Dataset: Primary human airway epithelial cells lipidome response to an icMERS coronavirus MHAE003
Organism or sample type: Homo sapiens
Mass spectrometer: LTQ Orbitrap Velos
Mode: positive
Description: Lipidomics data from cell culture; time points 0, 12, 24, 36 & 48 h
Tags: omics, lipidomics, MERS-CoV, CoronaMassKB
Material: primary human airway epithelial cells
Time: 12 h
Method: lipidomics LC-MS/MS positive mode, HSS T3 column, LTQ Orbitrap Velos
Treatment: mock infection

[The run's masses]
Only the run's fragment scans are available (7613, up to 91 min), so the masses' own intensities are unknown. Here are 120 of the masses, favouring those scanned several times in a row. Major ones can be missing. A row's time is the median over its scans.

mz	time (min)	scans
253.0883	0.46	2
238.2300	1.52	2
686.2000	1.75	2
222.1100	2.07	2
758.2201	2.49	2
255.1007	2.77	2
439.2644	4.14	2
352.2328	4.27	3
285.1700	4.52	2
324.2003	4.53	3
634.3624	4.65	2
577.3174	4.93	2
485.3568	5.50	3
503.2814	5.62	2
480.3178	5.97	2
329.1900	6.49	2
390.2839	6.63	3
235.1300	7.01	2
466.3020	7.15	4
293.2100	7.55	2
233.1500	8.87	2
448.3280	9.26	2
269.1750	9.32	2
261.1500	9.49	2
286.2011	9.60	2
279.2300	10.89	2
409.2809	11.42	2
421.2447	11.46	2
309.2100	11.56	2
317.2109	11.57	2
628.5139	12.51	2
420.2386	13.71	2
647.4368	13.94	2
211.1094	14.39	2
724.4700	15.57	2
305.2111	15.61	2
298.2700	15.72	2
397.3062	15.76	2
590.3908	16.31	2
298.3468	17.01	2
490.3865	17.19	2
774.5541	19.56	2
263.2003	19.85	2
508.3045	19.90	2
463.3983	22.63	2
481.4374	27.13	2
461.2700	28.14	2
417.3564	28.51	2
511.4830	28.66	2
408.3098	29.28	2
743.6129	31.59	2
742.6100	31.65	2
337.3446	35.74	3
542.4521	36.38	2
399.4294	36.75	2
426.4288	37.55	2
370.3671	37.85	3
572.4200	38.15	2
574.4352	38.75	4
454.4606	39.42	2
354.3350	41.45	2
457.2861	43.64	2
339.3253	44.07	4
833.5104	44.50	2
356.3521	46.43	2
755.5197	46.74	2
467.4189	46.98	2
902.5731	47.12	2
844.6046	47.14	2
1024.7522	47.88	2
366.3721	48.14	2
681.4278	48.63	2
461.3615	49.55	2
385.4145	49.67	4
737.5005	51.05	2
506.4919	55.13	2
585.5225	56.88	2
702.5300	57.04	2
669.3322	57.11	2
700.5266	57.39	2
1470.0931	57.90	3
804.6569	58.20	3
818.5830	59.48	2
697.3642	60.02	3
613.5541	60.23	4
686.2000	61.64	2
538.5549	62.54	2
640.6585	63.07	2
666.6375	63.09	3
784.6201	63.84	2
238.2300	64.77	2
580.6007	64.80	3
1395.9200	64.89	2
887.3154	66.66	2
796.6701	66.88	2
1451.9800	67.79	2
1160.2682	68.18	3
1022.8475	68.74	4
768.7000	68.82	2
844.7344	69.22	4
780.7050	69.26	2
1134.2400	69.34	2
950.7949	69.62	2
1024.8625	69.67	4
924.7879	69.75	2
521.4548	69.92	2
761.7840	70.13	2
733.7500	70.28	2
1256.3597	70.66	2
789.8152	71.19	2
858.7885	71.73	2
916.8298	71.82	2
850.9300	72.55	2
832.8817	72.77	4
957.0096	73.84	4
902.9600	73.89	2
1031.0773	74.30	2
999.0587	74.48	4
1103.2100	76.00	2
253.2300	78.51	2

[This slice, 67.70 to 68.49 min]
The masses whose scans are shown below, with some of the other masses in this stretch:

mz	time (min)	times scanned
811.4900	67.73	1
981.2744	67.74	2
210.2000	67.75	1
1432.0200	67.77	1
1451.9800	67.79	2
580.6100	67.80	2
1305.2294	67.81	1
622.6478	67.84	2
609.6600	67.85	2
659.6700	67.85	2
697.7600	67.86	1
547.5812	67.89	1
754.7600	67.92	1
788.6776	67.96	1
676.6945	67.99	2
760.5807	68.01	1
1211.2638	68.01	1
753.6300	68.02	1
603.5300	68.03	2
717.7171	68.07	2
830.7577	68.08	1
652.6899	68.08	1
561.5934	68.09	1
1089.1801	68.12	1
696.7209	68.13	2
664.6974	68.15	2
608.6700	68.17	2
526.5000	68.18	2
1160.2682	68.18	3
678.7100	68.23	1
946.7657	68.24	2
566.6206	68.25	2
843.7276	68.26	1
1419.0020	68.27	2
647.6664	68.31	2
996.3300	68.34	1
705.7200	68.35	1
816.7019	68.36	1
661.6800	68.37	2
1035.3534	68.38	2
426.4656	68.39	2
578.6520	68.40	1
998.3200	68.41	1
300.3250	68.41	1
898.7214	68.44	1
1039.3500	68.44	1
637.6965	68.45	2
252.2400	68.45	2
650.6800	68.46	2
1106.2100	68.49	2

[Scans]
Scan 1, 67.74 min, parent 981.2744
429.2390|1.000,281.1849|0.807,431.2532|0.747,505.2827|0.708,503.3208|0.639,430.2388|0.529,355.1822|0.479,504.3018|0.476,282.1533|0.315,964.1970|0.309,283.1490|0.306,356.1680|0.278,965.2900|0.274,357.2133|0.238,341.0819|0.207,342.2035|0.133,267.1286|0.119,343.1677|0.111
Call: Likely siloxane background ion. A better scan would help confirm this.

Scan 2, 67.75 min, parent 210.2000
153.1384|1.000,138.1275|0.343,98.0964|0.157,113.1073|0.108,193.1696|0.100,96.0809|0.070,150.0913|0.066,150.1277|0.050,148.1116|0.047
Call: No confident formula. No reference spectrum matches.

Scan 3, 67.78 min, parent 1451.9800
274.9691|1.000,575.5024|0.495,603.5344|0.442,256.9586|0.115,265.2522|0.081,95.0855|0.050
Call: C79H146NaO17P2+; most likely C79H146O17P2 as [M+Na]+. No structure assigned. Likely class: Glycerophospholipids.
Peaks: 95.0855 C7H11+; 256.9586 C3H8NaO8P2+

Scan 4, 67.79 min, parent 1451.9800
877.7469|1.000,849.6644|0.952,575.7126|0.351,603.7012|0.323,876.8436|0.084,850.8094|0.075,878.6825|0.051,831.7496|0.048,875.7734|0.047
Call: Tentative composition C79H146NaO17P2+. A better scan would help confirm this. Much of the strong signal is not assigned to this ion.

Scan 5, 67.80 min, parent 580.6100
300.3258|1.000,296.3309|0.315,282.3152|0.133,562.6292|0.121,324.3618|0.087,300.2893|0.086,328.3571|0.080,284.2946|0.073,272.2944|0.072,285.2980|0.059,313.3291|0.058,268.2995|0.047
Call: Likely inorganic or metal-containing ion. A better scan would help confirm this.

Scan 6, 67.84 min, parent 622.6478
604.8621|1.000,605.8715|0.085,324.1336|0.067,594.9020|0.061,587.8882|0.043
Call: Tentative composition C41H84NO2+. A better scan would help confirm this.

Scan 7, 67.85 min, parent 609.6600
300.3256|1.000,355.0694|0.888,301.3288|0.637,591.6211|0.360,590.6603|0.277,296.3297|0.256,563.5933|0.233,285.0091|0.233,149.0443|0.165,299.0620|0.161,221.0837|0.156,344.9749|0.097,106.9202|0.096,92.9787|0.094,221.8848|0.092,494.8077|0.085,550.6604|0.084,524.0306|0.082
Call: Likely inorganic or metal-containing ion. A better scan would help confirm this.

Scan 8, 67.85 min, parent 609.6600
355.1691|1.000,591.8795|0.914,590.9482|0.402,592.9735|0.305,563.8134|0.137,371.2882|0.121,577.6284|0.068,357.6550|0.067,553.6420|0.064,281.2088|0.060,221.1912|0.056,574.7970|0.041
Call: Likely inorganic or metal-containing ion. A better scan would help confirm this.

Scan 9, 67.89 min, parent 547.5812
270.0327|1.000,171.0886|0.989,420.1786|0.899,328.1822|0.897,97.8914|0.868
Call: Tentative composition C38H75O+. A better scan would help confirm this.

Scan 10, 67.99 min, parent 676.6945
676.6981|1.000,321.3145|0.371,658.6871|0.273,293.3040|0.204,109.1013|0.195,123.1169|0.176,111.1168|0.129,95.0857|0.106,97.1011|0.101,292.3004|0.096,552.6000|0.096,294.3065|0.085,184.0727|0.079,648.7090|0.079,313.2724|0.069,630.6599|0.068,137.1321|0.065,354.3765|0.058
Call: Losses from the precursor: H2O to 658.6871. Small ions: 137.1321 C10H17+, 123.1169 C9H15+, 111.1168 C8H15+, 109.1013 C8H13+, 97.1011 C7H13+, 95.0857 C7H11+. No confident formula. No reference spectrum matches.

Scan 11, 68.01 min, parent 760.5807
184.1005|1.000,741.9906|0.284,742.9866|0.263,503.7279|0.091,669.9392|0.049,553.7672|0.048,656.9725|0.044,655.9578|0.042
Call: Tentative composition C42H83NO8P+. Likely class: Glycerophospholipids.

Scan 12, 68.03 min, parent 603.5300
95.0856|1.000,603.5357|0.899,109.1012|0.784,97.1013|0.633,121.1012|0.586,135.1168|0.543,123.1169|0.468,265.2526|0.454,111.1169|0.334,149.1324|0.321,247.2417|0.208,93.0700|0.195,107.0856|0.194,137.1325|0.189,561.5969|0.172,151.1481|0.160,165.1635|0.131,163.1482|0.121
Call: Tentative composition C39H71O4+. A better scan would help confirm this.
Peaks: 93.0700 C7H9+; 95.0856 C7H11+; 97.1013 C7H13+; 107.0856 C8H11+; 109.1012 C8H13+; 111.1169 C8H15+; 121.1012 C9H13+; 123.1169 C9H15+; 135.1168 C10H15+; 137.1325 C10H17+; 149.1324 C11H17+; 151.1481 C11H19+; 163.1482 C12H19+; 165.1635 C12H21+; 247.2417 C18H31+; 265.2526 C18H33O+; 603.5357 precursor

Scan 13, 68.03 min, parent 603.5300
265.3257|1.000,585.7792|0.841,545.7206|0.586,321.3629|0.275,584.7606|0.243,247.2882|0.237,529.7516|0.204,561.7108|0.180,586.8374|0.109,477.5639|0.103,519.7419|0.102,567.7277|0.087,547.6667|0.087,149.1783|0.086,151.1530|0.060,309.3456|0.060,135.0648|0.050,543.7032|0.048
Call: Tentative composition C39H71O4+. A better scan would help confirm this.

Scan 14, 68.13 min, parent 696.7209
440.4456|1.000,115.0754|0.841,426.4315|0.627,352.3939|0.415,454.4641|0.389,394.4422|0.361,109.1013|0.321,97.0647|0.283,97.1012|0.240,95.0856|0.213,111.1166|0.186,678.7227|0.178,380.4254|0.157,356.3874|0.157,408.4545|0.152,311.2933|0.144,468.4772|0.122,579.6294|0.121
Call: Small ions: 111.1166 C8H15+, 109.1013 C8H13+, 97.1012 C7H13+, 95.0856 C7H11+. Ranked ion formulas (unconfirmed): C45H94NO3+ 0.47. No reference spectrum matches.

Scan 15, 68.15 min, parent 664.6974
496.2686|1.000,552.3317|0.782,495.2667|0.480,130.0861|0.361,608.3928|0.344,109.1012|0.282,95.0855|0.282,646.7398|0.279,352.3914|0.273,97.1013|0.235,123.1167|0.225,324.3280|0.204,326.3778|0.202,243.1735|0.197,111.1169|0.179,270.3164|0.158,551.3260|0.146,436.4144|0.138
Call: Tentative composition C44H90NO2+. A better scan would help confirm this.

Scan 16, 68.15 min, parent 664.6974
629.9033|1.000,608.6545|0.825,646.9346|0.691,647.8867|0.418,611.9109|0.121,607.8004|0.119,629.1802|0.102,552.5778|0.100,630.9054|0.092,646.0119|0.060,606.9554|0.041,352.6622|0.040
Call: Likely inorganic or metal-containing ion.

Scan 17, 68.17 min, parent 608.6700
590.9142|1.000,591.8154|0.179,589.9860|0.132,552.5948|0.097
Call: Tentative composition C41H86NO+.

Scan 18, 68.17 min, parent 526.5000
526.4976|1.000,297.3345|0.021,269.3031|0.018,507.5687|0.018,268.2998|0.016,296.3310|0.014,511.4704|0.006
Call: Likely inorganic or metal-containing ion. A better scan would help confirm this.

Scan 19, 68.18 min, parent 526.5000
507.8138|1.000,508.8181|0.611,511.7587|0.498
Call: Likely inorganic or metal-containing ion. A better scan would help confirm this.

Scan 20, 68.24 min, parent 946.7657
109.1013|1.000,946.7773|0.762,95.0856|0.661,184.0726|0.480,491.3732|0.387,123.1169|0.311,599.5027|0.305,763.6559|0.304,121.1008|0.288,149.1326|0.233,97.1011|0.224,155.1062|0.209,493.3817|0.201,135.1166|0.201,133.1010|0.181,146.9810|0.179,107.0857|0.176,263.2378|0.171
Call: Small ions: 149.1326 C11H17+, 135.1166 C10H15+, 133.1010 C10H13+, 123.1169 C9H15+, 121.1008 C9H13+, 109.1013 C8H13+, 107.0857 C8H11+, 97.1011 C7H13+, 95.0856 C7H11+. No confident formula. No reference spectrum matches.

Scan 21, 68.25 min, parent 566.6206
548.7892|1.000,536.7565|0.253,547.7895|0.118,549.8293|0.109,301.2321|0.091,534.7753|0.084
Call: Likely inorganic or metal-containing ion. A better scan would help confirm this.

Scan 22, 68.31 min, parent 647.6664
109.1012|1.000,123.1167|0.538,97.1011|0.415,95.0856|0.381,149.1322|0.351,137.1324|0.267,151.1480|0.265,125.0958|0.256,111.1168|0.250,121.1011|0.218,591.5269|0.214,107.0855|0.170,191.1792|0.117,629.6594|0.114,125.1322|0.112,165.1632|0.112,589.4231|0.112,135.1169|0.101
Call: C44H87O2+; most likely C44H86O2 as [M+H]+. No structure assigned.
Peaks: 95.0856 C7H11+; 97.1011 C7H13+; 107.0855 C8H11+; 109.1012 C8H13+; 111.1168 C8H15+; 121.1011 C9H13+; 123.1167 C9H15+; 125.0958 C8H13O+; 125.1322 C9H17+; 135.1169 C10H15+; 137.1324 C10H17+; 149.1322 C11H17+; 151.1480 C11H19+; 165.1632 C12H21+; 191.1792 C14H23+; 629.6594 C44H85O+ (H2O lost)

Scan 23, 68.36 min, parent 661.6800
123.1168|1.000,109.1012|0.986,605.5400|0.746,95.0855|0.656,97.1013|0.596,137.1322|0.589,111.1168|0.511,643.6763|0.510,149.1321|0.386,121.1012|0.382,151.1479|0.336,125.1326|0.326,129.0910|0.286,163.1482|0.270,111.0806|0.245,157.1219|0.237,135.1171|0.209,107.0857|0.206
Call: Small ions: 163.1482 C12H19+, 151.1479 C11H19+, 149.1321 C11H17+, 137.1322 C10H17+, 135.1171 C10H15+, 125.1326 C9H17+, 123.1168 C9H15+, 121.1012 C9H13+, 111.1168 C8H15+, 109.1012 C8H13+, 107.0857 C8H11+, 97.1013 C7H13+, 95.0855 C7H11+. No confident formula. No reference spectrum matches.

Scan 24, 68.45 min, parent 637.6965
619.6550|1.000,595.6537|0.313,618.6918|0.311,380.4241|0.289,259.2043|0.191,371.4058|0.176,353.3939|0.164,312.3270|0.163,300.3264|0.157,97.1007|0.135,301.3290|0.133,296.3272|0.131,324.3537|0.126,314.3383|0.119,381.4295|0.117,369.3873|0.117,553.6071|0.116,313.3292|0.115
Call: Losses from the precursor: C3H6 to 595.6537. Small ions: 97.1007 C7H13+. No confident formula. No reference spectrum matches.

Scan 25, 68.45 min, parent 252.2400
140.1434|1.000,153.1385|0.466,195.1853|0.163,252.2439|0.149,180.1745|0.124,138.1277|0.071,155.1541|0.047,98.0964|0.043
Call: No confident formula. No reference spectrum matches.

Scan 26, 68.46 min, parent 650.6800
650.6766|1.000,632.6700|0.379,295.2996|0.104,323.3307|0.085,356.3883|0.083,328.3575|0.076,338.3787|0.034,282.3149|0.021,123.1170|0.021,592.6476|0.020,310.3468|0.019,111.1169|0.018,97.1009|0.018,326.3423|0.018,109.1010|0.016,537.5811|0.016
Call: Tentative composition C43H88NO2+. A better scan would help confirm this.
Peaks: 97.1009 C7H13+; 109.1010 C8H13+; 111.1169 C8H15+; 123.1170 C9H15+; 282.3149 C19H40N+; 295.2996 C20H39O+; 310.3468 C21H44N+; 323.3307 C22H43O+; 326.3423 C21H44NO+; 328.3575 C21H46NO+; 338.3787 C23H48N+; 356.3883 C23H50NO+; 632.6700 C43H86NO+ (H2O lost); 650.6766 precursor

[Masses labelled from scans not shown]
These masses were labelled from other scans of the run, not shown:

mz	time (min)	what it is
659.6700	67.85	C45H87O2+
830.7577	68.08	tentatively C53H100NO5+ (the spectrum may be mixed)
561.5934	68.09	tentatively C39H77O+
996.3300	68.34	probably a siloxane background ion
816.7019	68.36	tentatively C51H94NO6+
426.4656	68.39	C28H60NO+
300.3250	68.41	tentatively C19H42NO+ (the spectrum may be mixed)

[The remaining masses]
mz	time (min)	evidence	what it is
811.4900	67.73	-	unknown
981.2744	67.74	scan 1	probably a siloxane background ion
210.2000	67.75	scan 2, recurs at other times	unknown (perhaps background, or a peak's tail)
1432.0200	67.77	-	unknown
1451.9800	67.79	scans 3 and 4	probably C79H146O17P2 [M+Na]+
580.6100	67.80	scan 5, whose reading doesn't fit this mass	unknown
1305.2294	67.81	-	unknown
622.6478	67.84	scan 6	tentatively C41H84NO2+
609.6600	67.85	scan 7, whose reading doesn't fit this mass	unknown
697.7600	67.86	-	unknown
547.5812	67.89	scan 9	tentatively C38H75O+
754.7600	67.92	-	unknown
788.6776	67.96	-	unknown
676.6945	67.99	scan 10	unknown
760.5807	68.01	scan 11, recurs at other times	tentatively C42H83NO8P+ (perhaps background, or a peak's tail)
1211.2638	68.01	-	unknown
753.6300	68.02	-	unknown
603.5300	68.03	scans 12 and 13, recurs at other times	tentatively C39H71O4+ (perhaps background, or a peak's tail)
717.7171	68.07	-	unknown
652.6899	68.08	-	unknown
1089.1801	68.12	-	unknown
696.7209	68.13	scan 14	unknown
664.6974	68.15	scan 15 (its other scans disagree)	tentatively C44H90NO2+
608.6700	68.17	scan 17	tentatively C41H86NO+
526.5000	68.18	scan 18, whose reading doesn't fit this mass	unknown
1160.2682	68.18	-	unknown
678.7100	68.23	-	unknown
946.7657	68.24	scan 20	unknown
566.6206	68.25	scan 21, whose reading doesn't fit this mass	unknown
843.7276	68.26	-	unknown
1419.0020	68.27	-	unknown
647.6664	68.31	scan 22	probably C44H86O2 [M+H]+
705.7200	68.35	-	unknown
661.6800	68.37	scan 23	unknown
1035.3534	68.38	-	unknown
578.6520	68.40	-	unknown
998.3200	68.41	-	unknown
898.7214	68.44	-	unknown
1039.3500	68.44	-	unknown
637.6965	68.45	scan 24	unknown
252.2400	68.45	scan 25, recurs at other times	unknown (perhaps background, or a peak's tail)
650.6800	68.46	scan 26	tentatively C43H88NO2+
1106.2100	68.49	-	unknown